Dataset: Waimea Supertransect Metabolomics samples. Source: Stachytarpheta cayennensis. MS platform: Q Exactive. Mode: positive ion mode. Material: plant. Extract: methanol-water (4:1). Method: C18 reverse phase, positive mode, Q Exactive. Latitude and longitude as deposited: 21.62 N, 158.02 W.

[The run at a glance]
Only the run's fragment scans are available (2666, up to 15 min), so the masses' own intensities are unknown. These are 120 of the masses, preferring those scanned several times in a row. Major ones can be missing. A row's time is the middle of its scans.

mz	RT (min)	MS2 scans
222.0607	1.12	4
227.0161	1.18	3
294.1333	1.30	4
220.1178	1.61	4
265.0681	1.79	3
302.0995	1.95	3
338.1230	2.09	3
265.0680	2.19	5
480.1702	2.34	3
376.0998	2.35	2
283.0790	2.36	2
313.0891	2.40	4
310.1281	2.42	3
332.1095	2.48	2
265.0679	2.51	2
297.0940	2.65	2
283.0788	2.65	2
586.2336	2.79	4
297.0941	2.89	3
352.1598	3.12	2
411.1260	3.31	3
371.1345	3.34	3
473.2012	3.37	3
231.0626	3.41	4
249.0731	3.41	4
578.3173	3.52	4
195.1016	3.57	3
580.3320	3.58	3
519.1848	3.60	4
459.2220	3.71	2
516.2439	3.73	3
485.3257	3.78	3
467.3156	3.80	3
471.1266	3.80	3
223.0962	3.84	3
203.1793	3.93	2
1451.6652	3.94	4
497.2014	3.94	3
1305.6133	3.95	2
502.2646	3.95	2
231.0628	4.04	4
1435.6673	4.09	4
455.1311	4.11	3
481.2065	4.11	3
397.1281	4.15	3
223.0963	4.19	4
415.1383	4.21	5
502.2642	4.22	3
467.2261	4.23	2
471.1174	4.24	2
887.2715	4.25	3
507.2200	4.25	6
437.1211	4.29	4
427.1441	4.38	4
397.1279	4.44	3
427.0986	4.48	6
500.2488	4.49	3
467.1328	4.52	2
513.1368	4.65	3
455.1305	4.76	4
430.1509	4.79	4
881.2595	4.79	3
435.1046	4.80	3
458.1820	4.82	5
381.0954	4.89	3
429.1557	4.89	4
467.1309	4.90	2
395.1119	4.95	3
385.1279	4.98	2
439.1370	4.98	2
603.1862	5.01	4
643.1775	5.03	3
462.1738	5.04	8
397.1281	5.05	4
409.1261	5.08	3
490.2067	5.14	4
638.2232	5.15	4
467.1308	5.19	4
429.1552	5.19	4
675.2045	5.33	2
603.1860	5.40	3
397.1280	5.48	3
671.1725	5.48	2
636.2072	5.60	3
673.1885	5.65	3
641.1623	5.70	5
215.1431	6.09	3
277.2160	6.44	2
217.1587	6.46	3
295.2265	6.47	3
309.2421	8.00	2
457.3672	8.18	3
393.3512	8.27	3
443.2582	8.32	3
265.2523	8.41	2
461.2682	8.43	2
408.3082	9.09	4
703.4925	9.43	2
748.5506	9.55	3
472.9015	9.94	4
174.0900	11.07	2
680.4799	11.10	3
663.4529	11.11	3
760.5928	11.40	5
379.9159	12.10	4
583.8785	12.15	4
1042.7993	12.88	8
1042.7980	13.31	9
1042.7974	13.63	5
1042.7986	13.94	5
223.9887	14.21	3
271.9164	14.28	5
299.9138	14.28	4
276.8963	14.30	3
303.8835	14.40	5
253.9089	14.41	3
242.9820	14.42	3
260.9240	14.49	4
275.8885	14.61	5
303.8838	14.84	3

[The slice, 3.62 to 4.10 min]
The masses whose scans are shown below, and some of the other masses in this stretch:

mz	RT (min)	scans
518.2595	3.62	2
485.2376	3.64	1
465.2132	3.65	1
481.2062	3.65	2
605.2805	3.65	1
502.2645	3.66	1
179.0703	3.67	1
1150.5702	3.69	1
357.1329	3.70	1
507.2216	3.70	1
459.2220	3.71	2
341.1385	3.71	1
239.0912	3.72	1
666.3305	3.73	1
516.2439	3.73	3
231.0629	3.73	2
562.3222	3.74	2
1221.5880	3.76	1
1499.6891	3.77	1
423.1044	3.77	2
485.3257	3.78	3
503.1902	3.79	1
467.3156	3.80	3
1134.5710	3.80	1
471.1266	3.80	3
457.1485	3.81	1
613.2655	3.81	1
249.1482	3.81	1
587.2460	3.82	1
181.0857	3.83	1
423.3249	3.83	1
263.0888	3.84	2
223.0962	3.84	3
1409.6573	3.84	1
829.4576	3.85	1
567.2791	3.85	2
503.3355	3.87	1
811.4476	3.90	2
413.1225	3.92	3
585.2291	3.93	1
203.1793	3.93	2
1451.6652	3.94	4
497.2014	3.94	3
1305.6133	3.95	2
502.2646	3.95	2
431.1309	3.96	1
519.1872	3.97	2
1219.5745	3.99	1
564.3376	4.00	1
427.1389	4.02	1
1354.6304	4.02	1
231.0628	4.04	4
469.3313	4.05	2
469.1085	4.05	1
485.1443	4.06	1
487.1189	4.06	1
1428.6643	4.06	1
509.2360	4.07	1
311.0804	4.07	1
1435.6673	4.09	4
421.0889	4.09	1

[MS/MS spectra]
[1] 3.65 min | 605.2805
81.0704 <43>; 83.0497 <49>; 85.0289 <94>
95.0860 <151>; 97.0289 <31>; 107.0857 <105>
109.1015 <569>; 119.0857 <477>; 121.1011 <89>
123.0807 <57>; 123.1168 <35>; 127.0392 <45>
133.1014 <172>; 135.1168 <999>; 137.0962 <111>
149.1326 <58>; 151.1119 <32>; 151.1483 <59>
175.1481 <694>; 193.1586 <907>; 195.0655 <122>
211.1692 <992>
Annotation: Ranked ion formulas (unconfirmed): C28H45O14+ 0.86. Top candidate: [M+H]+ of C28H44O14. If C28H45O14+: fragments: 211.1692 C13H23O2+, 195.0655 C10H11O4+, 193.1586 C13H21O+, 175.1481 C13H19+, 151.1483 C11H19+, 149.1326 C11H17+, 137.0962 C9H13O+, 135.1168 C10H15+, 133.1014 C10H13+, 127.0392 C6H7O3+, 123.0807 C8H11O+, 121.1011 C9H13+, 119.0857 C9H11+, 109.1015 C8H13+, 107.0857 C8H11+, 95.0860 C7H11+, 85.0289 C4H5O2+, 83.0497 C5H7O+, 81.0704 C6H9+.

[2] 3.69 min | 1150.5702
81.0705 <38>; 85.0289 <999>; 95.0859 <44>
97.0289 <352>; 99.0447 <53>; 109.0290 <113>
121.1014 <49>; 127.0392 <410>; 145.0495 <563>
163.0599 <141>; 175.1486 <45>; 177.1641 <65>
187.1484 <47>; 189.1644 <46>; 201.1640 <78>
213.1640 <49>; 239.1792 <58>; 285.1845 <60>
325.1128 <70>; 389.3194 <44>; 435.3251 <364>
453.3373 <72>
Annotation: Fragments with one fitting formula: 127.0392 C6H7O3+, 109.0290 C6H5O2+, 99.0447 C5H7O2+, 97.0289 C5H5O2+, 85.0289 C4H5O2+.

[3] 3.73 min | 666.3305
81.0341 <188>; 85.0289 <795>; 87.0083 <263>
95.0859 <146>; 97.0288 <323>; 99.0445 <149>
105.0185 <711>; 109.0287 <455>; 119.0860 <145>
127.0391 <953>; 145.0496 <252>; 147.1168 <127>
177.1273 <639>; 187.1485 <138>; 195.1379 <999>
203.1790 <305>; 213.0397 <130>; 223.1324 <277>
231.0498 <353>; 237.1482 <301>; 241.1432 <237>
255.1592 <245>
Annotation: C30H52NO15+; most likely C30H48O15 as [M+NH4]+. No structure assigned. A better scan would help confirm this.
Peak assignments:
- 81.0341 = C5H5O+
- 85.0289 = C4H5O2+
- 87.0083 = C3H3O3+
- 95.0859 = C7H11+
- 97.0288 = C5H5O2+
- 99.0445 = C5H7O2+
- 105.0185 = C3H5O4+
- 109.0287 = C6H5O2+
- 119.0860 = C9H11+
- 127.0391 = C6H7O3+
- 145.0496 = C6H9O4+
- 147.1168 = C11H15+
- 177.1273 = C12H17O+
- 187.1485 = C14H19+
- 195.1379 = C12H19O2+
- 203.1790 = C15H23+
- 213.0397 = C9H9O6+
- 223.1324 = C13H19O3+
- 231.0498 = C9H11O7+
- 237.1482 = C14H21O3+
- 241.1432 = C13H21O4+
- 255.1592 = C14H23O4+

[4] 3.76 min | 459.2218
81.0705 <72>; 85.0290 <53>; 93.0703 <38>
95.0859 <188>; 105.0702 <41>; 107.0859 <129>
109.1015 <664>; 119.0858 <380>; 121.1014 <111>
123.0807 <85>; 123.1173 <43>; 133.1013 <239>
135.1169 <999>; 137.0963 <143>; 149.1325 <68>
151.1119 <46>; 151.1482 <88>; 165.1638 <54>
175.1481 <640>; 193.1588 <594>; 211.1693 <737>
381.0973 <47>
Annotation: Tentatively CC1=CC(=O)CC(C)(C)C1CCC(C)OC1OC(COC(=O)CC(=O)O)C(O)C(O)C1O or a related isomer (C22H34O10, [M+H]+).
Peak assignments:
- 81.0705 = C6H9+
- 85.0290 = C4H5O2+
- 95.0859 = C7H11+
- 105.0702 = C8H9+
- 107.0859 = C8H11+
- 109.1015 = C8H13+
- 119.0858 = C9H11+
- 121.1014 = C9H13+
- 123.0807 = C8H11O+
- 123.1173 = C9H15+
- 133.1013 = C10H13+
- 135.1169 = C10H15+
- 137.0963 = C9H13O+
- 149.1325 = C11H17+
- 151.1119 = C10H15O+
- 151.1482 = C11H19+
- 165.1638 = C12H21+
- 175.1481 = C13H19+
- 193.1588 = C13H21O+
- 211.1693 = C13H23O2+

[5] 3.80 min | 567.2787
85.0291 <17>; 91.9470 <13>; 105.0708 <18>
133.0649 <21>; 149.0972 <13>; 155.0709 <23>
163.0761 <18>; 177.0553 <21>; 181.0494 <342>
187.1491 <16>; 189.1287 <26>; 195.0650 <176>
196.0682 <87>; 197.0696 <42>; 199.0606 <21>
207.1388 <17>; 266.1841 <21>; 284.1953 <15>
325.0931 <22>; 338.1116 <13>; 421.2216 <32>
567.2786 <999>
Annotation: C27H44NaO11+; most likely C27H44O11 as [M+Na]+. No structure assigned. Another ion of the same compound would help confirm this.
Peak assignments:
- 85.0291 = C4H5O2+
- 105.0708 = C8H9+
- 133.0649 = C9H9O+
- 155.0709 = C8H11O3+
- 163.0761 = C10H11O2+
- 177.0553 = C10H9O3+
- 181.0494 = C9H9O4+
- 187.1491 = C14H19+
- 195.0650 = C10H11O4+
- 199.0606 = C9H11O5+
- 207.1388 = C13H19O2+
- 325.0931 = C15H17O8+
- 567.2786 = C27H44NaO11+ precursor

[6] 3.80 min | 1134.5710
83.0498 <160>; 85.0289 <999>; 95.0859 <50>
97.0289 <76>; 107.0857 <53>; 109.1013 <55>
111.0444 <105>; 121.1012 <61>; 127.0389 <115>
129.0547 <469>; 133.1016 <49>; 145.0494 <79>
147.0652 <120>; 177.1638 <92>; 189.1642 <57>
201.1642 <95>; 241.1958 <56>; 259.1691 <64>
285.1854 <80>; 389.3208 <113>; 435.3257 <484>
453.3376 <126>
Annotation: C54H88NO24+; most likely C54H84O24 as [M+NH4]+. No structure assigned.
Peak assignments:
- 83.0498 = C5H7O+
- 85.0289 = C4H5O2+
- 95.0859 = C7H11+
- 97.0289 = C5H5O2+
- 107.0857 = C8H11+
- 109.1013 = C8H13+
- 111.0444 = C6H7O2+
- 121.1012 = C9H13+
- 127.0389 = C6H7O3+
- 129.0547 = C6H9O3+
- 133.1016 = C10H13+
- 145.0494 = C6H9O4+
- 147.0652 = C6H11O4+
- 177.1638 = C13H21+
- 189.1642 = C14H21+
- 201.1642 = C15H21+
- 241.1958 = C18H25+
- 259.1691 = C17H23O2+
- 285.1854 = C19H25O2+
- 389.3208 = C29H41+
- 435.3257 = C30H43O2+
- 453.3376 = C30H45O3+

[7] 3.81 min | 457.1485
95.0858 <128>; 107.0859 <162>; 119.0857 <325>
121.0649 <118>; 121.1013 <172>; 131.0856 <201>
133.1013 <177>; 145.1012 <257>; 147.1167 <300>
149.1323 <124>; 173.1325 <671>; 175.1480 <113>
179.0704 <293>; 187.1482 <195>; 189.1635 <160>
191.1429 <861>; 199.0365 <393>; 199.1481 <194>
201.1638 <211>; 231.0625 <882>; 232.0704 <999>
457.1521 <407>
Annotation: C22H26NaO9+; most likely C22H26O9 as [M+Na]+. No structure assigned. A better scan would help confirm this.
Candidates for C22H26O9 [M+Na]+, with the chance of each:
- 0.10 COc1cc(C(=O)C(CO)Oc2c(OC)cc(C=CCO)cc2OC)cc(OC)c1O (in silico)
- 0.04 COc1cc(C(O)C(CO)Oc2c(OC)cc(C=CCO)cc2OC)cc2c1OCO2 (in silico)
- 0.86 not listed
Peak assignments:
- 95.0858 = C7H11+
- 107.0859 = C8H11+
- 119.0857 = C9H11+
- 121.0649 = C8H9O+
- 121.1013 = C9H13+
- 131.0856 = C10H11+
- 133.1013 = C10H13+
- 145.1012 = C11H13+
- 147.1167 = C11H15+
- 149.1323 = C11H17+
- 173.1325 = C13H17+
- 175.1480 = C13H19+
- 179.0704 = C10H11O3+
- 187.1482 = C14H19+
- 189.1635 = C14H21+
- 191.1429 = C13H19O+
- 199.0365 = C10H8NaO3+
- 199.1481 = C15H19+
- 201.1638 = C15H21+
- 231.0625 = C11H12NaO4+
- 232.0704 = C11H13NaO4+•
- 457.1521 = C22H26NaO9+ precursor

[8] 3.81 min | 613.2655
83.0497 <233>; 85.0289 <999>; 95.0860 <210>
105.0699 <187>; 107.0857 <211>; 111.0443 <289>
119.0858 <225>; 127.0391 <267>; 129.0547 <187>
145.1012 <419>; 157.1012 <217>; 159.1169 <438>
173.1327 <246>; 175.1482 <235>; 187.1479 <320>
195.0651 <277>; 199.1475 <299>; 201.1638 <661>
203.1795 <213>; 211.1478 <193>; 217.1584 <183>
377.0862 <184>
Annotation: Ranked ion formulas (unconfirmed): C33H41O11+ 0.19. Fragments with one fitting formula: 173.1327 C13H17+, 159.1169 C12H15+, 157.1012 C12H13+, 145.1012 C11H13+, 129.0547 C6H9O3+, 127.0391 C6H7O3+, 119.0858 C9H11+, 111.0443 C6H7O2+, 107.0857 C8H11+, 105.0699 C8H9+, 95.0860 C7H11+, 85.0289 C4H5O2+, 83.0497 C5H7O+.

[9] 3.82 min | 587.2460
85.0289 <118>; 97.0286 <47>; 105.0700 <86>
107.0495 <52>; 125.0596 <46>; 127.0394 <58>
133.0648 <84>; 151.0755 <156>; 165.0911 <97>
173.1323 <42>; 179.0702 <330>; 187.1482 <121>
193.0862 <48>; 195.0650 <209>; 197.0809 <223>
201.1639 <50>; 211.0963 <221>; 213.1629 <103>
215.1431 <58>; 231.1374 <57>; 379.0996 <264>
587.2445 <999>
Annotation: Tentative composition C29H40NaO11+. A better scan would help confirm this.
Peak assignments:
- 85.0289 = C4H5O2+
- 97.0286 = C5H5O2+
- 105.0700 = C8H9+
- 107.0495 = C7H7O+
- 125.0596 = C7H9O2+
- 127.0394 = C6H7O3+
- 133.0648 = C9H9O+
- 151.0755 = C9H11O2+
- 165.0911 = C10H13O2+
- 173.1323 = C13H17+
- 179.0702 = C10H11O3+
- 187.1482 = C14H19+
- 193.0862 = C11H13O3+
- 195.0650 = C10H11O4+
- 197.0809 = C10H13O4+
- 201.1639 = C15H21+
- 211.0963 = C11H15O4+
- 215.1431 = C15H19O+
- 231.1374 = C15H19O2+
- 379.0996 = C16H20NaO9+
- 587.2445 = C29H40NaO11+ precursor

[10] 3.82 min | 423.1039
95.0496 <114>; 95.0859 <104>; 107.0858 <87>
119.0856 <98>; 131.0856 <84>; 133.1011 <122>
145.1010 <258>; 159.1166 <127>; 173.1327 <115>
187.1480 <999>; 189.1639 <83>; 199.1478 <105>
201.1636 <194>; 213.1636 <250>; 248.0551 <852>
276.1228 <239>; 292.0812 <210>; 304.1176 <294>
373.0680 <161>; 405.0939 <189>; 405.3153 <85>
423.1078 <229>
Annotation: Composition C21H20NaO8+; not identified further. A better scan would help confirm this.

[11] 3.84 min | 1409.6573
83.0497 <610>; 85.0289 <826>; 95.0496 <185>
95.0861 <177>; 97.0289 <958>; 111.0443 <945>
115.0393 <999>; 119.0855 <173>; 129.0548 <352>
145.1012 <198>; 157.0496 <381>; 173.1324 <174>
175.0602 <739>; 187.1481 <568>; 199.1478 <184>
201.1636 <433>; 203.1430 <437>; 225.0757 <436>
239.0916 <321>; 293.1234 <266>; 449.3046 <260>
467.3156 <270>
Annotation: Fragments with one fitting formula: 173.1324 C13H17+, 157.0496 C7H9O4+, 145.1012 C11H13+, 129.0548 C6H9O3+, 119.0855 C9H11+, 115.0393 C5H7O3+, 111.0443 C6H7O2+, 97.0289 C5H5O2+, 95.0861 C7H11+, 95.0496 C6H7O+, 85.0289 C4H5O2+, 83.0497 C5H7O+.

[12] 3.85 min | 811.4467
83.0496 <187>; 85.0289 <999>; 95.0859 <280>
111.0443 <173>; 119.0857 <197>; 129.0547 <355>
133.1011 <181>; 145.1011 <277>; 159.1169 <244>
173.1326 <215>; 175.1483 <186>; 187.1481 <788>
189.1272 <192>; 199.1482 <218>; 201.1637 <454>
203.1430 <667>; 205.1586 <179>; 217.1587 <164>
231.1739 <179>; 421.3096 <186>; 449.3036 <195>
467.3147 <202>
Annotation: C42H67O15+; most likely C42H66O15 as [M+H]+. No structure assigned.
Peak assignments:
- 83.0496 = C5H7O+
- 85.0289 = C4H5O2+
- 95.0859 = C7H11+
- 111.0443 = C6H7O2+
- 119.0857 = C9H11+
- 129.0547 = C6H9O3+
- 133.1011 = C10H13+
- 145.1011 = C11H13+
- 159.1169 = C12H15+
- 173.1326 = C13H17+
- 175.1483 = C13H19+
- 187.1481 = C14H19+
- 189.1272 = C13H17O+
- 199.1482 = C15H19+
- 201.1637 = C15H21+
- 203.1430 = C14H19O+
- 205.1586 = C14H21O+
- 217.1587 = C15H21O+
- 231.1739 = C16H23O+
- 421.3096 = C29H41O2+
- 467.3147 = C30H43O4+

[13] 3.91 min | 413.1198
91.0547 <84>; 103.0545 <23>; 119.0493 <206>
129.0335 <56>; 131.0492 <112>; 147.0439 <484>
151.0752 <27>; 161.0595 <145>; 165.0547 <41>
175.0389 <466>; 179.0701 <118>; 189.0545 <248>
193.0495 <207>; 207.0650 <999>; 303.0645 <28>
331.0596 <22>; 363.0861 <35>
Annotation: Tentative composition C20H22NaO8+. Another ion of the same compound would help confirm this.
Peak assignments:
- 91.0547 = C7H7+
- 119.0493 = C8H7O+
- 129.0335 = C9H5O+
- 131.0492 = C9H7O+
- 147.0439 = C9H7O2+
- 161.0595 = C10H9O2+
- 165.0547 = C9H9O3+
- 175.0389 = C10H7O3+
- 179.0701 = C10H11O3+
- 189.0545 = C11H9O3+
- 193.0495 = C10H9O4+
- 207.0650 = C11H11O4+

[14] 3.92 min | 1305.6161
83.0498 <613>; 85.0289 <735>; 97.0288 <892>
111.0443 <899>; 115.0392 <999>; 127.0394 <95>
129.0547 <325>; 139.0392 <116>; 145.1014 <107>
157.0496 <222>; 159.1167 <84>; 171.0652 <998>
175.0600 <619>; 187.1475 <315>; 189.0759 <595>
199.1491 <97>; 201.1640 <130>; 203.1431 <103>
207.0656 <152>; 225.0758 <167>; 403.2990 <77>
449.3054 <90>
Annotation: Tentatively CC(=O)OCC1(O)COC(OC2C(O)C(OC3C(OC(=O)C45CCC(C)(C)CC4C4=CCC6C7(C)CC(O)C(OC8OC(CO)C(O)C(O)C8O)C(C)(C(=O)O)C7CCC6(C)C4(C)CC5)OC(C)C(OC(C)=O)C3O)OC(C)C2OC2OCC(O)C(O)C2O)C1O or a related isomer (C62H96O29, [M+H]+).
Peak assignments:
- 83.0498 = C5H7O+
- 85.0289 = C4H5O2+
- 97.0288 = C5H5O2+
- 111.0443 = C6H7O2+
- 115.0392 = C5H7O3+
- 127.0394 = C6H7O3+
- 129.0547 = C6H9O3+
- 139.0392 = C7H7O3+
- 145.1014 = C11H13+
- 157.0496 = C7H9O4+
- 159.1167 = C12H15+
- 171.0652 = C8H11O4+
- 175.0600 = C7H11O5+
- 187.1475 = C14H19+
- 189.0759 = C8H13O5+
- 199.1491 = C15H19+
- 201.1640 = C15H21+
- 203.1431 = C14H19O+
- 207.0656 = C11H11O4+
- 225.0758 = C11H13O5+
- 403.2990 = C29H39O+
- 449.3054 = C30H41O3+

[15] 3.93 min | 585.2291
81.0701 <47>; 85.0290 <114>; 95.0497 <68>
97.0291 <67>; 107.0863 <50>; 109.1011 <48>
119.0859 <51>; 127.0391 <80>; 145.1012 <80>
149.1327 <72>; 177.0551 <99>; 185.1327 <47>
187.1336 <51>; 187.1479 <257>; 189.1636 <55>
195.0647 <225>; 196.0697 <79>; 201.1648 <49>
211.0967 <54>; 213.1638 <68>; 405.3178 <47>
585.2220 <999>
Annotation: Fragments with one fitting formula: 149.1327 C11H17+, 145.1012 C11H13+, 127.0391 C6H7O3+, 119.0859 C9H11+, 109.1011 C8H13+, 97.0291 C5H5O2+, 95.0497 C6H7O+, 85.0290 C4H5O2+, 81.0701 C6H9+.

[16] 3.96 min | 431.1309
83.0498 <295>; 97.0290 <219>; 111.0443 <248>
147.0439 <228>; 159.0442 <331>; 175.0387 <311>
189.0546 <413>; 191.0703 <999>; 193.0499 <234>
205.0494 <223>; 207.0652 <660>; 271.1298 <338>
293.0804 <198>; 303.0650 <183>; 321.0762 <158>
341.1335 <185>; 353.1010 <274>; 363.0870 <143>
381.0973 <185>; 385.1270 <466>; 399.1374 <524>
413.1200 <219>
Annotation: Likely calcium adduct ion: CaC16H27N2O9+.

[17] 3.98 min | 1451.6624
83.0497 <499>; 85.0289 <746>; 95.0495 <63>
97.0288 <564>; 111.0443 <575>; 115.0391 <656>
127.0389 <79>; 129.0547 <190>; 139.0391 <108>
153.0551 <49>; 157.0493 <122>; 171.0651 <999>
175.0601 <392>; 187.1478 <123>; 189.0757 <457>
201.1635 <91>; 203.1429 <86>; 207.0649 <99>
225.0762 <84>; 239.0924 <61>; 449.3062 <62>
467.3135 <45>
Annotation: Fragments with one fitting formula: 139.0391 C7H7O3+, 129.0547 C6H9O3+, 127.0389 C6H7O3+, 115.0391 C5H7O3+, 111.0443 C6H7O2+, 97.0288 C5H5O2+, 95.0495 C6H7O+, 85.0289 C4H5O2+, 83.0497 C5H7O+.

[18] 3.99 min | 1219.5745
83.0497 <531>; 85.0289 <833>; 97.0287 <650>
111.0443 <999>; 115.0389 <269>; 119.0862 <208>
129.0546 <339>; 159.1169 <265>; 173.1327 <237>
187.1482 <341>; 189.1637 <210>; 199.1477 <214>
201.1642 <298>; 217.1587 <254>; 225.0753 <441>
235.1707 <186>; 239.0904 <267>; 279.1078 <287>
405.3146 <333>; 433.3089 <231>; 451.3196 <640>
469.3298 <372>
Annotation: Tentatively CC1OC(OC2C(OC(=O)C34CCC(C)(C)CC3C3=CCC5C6(C)CC(O)C(OC7OC(CO)C(O)C(OC8OC(CO)C(O)C(O)C8O)C7O)C(C)(C(=O)O)C6CCC5(C)C3(C)CC4)OCC(O)C2O)C(O)C(O)C1OC1OCC(O)C(O)C1O or a related isomer (C58H92O28, [M+H-H2O]+). Class: Prenol lipids.
Peak assignments:
- 83.0497 = C5H7O+
- 85.0289 = C4H5O2+
- 97.0287 = C5H5O2+
- 111.0443 = C6H7O2+
- 115.0389 = C5H7O3+
- 119.0862 = C9H11+
- 129.0546 = C6H9O3+
- 159.1169 = C12H15+
- 173.1327 = C13H17+
- 187.1482 = C14H19+
- 189.1637 = C14H21+
- 199.1477 = C15H19+
- 201.1642 = C15H21+
- 217.1587 = C15H21O+
- 225.0753 = C11H13O5+
- 279.1078 = C11H19O8+
- 405.3146 = C29H41O+

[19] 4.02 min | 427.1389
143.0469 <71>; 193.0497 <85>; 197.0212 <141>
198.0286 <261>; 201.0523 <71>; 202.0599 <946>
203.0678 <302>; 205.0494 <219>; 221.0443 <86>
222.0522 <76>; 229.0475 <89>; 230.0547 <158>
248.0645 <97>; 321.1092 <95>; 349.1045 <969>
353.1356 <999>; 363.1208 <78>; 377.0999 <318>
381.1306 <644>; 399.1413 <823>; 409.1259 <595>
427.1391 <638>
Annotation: Reads as metal adduct ion.

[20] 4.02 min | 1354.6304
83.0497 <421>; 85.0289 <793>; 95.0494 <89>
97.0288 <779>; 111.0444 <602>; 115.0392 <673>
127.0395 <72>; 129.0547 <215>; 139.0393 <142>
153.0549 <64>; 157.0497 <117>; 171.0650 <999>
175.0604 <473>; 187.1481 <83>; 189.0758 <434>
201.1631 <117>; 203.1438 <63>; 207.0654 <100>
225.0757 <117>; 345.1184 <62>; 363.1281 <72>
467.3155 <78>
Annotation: Fragments with one fitting formula: 157.0497 C7H9O4+, 153.0549 C8H9O3+, 139.0393 C7H7O3+, 129.0547 C6H9O3+, 127.0395 C6H7O3+, 115.0392 C5H7O3+, 111.0444 C6H7O2+, 97.0288 C5H5O2+, 95.0494 C6H7O+, 85.0289 C4H5O2+, 83.0497 C5H7O+.

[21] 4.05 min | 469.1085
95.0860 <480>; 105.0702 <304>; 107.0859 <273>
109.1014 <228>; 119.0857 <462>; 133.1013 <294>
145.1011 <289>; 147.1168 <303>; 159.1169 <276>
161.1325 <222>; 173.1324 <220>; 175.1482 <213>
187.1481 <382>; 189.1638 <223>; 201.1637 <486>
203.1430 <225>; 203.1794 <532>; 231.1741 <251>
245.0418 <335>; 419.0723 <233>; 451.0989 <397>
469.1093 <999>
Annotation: Tentative composition C22H22NaO10+. Another ion of the same compound would help confirm this.
Peak assignments:
- 95.0860 = C7H11+
- 105.0702 = C8H9+
- 107.0859 = C8H11+
- 109.1014 = C8H13+
- 119.0857 = C9H11+
- 133.1013 = C10H13+
- 145.1011 = C11H13+
- 147.1168 = C11H15+
- 159.1169 = C12H15+
- 161.1325 = C12H17+
- 173.1324 = C13H17+
- 187.1481 = C14H19+
- 203.1430 = C14H19O+
- 245.0418 = C11H10NaO5+
- 469.1093 = C22H22NaO10+ precursor

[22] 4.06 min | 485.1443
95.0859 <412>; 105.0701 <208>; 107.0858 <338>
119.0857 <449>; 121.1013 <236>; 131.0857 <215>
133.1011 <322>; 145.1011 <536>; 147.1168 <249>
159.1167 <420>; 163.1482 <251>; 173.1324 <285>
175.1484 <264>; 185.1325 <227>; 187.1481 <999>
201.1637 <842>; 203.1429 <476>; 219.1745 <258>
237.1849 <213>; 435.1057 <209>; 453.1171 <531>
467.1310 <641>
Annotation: Fragments with one fitting formula: 173.1324 C13H17+, 163.1482 C12H19+, 159.1167 C12H15+, 147.1168 C11H15+, 145.1011 C11H13+, 133.1011 C10H13+, 131.0857 C10H11+, 121.1013 C9H13+, 119.0857 C9H11+, 107.0858 C8H11+, 105.0701 C8H9+, 95.0859 C7H11+.

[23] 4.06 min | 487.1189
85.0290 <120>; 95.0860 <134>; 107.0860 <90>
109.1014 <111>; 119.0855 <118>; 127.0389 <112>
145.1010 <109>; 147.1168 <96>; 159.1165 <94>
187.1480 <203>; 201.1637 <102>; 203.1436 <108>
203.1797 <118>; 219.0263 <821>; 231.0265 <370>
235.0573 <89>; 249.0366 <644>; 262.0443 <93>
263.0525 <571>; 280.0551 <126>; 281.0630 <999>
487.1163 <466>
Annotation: Ranked ion formulas (unconfirmed): C26H24NaO6S+ 0.08. Fragments with one fitting formula: 159.1165 C12H15+, 147.1168 C11H15+, 145.1010 C11H13+, 127.0389 C6H7O3+, 119.0855 C9H11+, 109.1014 C8H13+, 107.0860 C8H11+, 95.0860 C7H11+, 85.0290 C4H5O2+.

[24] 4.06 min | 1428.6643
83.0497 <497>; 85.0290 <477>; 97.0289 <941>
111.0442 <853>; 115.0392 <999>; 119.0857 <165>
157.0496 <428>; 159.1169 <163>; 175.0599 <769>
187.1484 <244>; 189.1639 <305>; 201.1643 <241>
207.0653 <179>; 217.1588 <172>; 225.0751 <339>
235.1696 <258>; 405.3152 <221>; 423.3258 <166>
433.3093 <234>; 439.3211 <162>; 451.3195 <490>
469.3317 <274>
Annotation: Fragments with one fitting formula: 159.1169 C12H15+, 157.0496 C7H9O4+, 119.0857 C9H11+, 115.0392 C5H7O3+, 111.0442 C6H7O2+, 97.0289 C5H5O2+, 85.0290 C4H5O2+, 83.0497 C5H7O+.

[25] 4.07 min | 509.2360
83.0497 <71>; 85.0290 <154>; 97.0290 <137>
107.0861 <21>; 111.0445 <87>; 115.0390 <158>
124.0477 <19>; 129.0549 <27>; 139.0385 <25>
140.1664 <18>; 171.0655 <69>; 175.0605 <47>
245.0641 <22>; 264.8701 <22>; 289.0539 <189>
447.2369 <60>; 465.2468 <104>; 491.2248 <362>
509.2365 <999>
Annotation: C24H38NaO10+; most likely C24H38O10 as [M+Na]+. No structure assigned. A better scan would help confirm this.
Peak assignments:
- 83.0497 = C5H7O+
- 85.0290 = C4H5O2+
- 97.0290 = C5H5O2+
- 107.0861 = C8H11+
- 111.0445 = C6H7O2+
- 115.0390 = C5H7O3+
- 129.0549 = C6H9O3+
- 139.0385 = C7H7O3+
- 171.0655 = C8H11O4+
- 175.0605 = C7H11O5+
- 245.0641 = C8H14NaO7+
- 289.0539 = C9H14NaO9+
- 447.2369 = C23H36NaO7+
- 465.2468 = C23H38NaO8+
- 491.2248 = C24H36NaO9+
- 509.2365 = C24H38NaO10+ precursor

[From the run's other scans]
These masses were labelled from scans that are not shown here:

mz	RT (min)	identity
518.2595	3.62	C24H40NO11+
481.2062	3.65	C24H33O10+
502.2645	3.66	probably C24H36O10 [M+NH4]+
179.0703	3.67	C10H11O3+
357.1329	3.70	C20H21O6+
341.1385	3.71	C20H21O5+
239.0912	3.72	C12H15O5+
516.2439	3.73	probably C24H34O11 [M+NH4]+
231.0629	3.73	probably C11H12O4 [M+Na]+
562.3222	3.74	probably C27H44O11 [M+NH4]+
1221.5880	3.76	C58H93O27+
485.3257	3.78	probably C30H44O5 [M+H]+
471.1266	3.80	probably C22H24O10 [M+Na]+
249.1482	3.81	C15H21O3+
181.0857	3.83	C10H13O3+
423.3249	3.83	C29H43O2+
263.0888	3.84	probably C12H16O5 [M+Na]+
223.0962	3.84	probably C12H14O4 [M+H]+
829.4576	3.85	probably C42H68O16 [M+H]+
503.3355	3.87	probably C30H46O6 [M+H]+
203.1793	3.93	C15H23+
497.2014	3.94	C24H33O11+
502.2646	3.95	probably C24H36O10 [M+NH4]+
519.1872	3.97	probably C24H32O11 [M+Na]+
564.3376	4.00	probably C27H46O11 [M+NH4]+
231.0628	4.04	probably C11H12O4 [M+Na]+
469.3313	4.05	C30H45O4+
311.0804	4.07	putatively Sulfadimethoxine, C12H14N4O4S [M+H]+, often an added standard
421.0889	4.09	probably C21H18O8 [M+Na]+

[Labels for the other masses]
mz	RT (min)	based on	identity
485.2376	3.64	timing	probably [M+H]+ of the molecule that gives 502.2645 (C24H36O10)
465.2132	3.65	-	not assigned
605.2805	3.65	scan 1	not assigned
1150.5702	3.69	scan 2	not assigned
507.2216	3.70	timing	probably [M+Na]+ of the molecule that gives 502.2645 (C24H36O10)
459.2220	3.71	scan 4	tentatively CC1=CC(=O)CC(C)(C)C1CCC(C)OC1OC(COC(=O)CC(=O)O)C(O)C(O)C1O or an isomer, C22H34O10 [M+H]+
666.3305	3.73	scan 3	probably C30H48O15 [M+NH4]+
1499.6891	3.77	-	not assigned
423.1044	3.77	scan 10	probably C21H20NaO8+
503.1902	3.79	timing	probably [2M+Na]+ of the molecule that gives 263.0888 (C12H16O5)
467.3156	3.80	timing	probably [M+H-H2O]+ of the molecule that gives 485.3257 (C30H44O5)
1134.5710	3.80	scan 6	probably C54H84O24 [M+NH4]+
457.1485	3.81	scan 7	probably C22H26O9 [M+Na]+
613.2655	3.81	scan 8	not assigned
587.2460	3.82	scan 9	tentatively C29H40NaO11+
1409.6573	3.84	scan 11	not assigned
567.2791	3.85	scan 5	probably C27H44O11 [M+Na]+
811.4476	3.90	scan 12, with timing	probably [M+H-H2O]+ of the molecule that gives 829.4576 (C42H68O16)
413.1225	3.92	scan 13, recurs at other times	tentatively C20H22NaO8+ (perhaps background, or a peak's tail)
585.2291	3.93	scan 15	not assigned
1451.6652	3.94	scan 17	not assigned
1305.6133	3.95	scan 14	tentatively CC(=O)OCC1(O)COC(OC2C(O)C(OC3C(OC(=O)C45CCC(C)(C)CC4C4=CCC6C7(C)CC(O)C(OC8OC(CO)C(O)C(O)C8O)C(C)(C(=O)O)C7CCC6(C)C4(C)CC5)OC(C)C(OC(C)=O)C3O)OC(C)C2OC2OCC(O)C(O)C2O)C1O or an isomer, C62H96O29 [M+H]+
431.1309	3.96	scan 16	probably a calcium adduct ion
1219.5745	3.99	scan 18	tentatively CC1OC(OC2C(OC(=O)C34CCC(C)(C)CC3C3=CCC5C6(C)CC(O)C(OC7OC(CO)C(O)C(OC8OC(CO)C(O)C(O)C8O)C7O)C(C)(C(=O)O)C6CCC5(C)C3(C)CC4)OCC(O)C2O)C(O)C(O)C1OC1OCC(O)C(O)C1O or an isomer, C58H92O28 [M+H-H2O]+
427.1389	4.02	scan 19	probably a metal adduct ion
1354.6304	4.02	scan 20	not assigned
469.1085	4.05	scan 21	tentatively C22H22NaO10+
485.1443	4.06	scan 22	not assigned
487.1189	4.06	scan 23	not assigned
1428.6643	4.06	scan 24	not assigned
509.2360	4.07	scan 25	probably C24H38O10 [M+Na]+
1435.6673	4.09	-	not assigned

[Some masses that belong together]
- At 3.66 min, 3 masses probably come from one molecule, C24H36O10: 502.2645 [M+NH4]+, 485.2376 [M+H]+ and 507.2216 [M+Na]+.
- At 3.78 min, 2 masses probably come from one molecule, C30H44O5: 485.3257 [M+H]+ and 467.3156 [M+H-H2O]+.
- At 3.84 min, 2 masses probably come from one molecule, C12H16O5: 263.0888 [M+Na]+ and 503.1902 [2M+Na]+.
- At 3.85 min, 2 masses probably come from one molecule, C42H68O16: 829.4576 [M+H]+ and 811.4476 [M+H-H2O]+.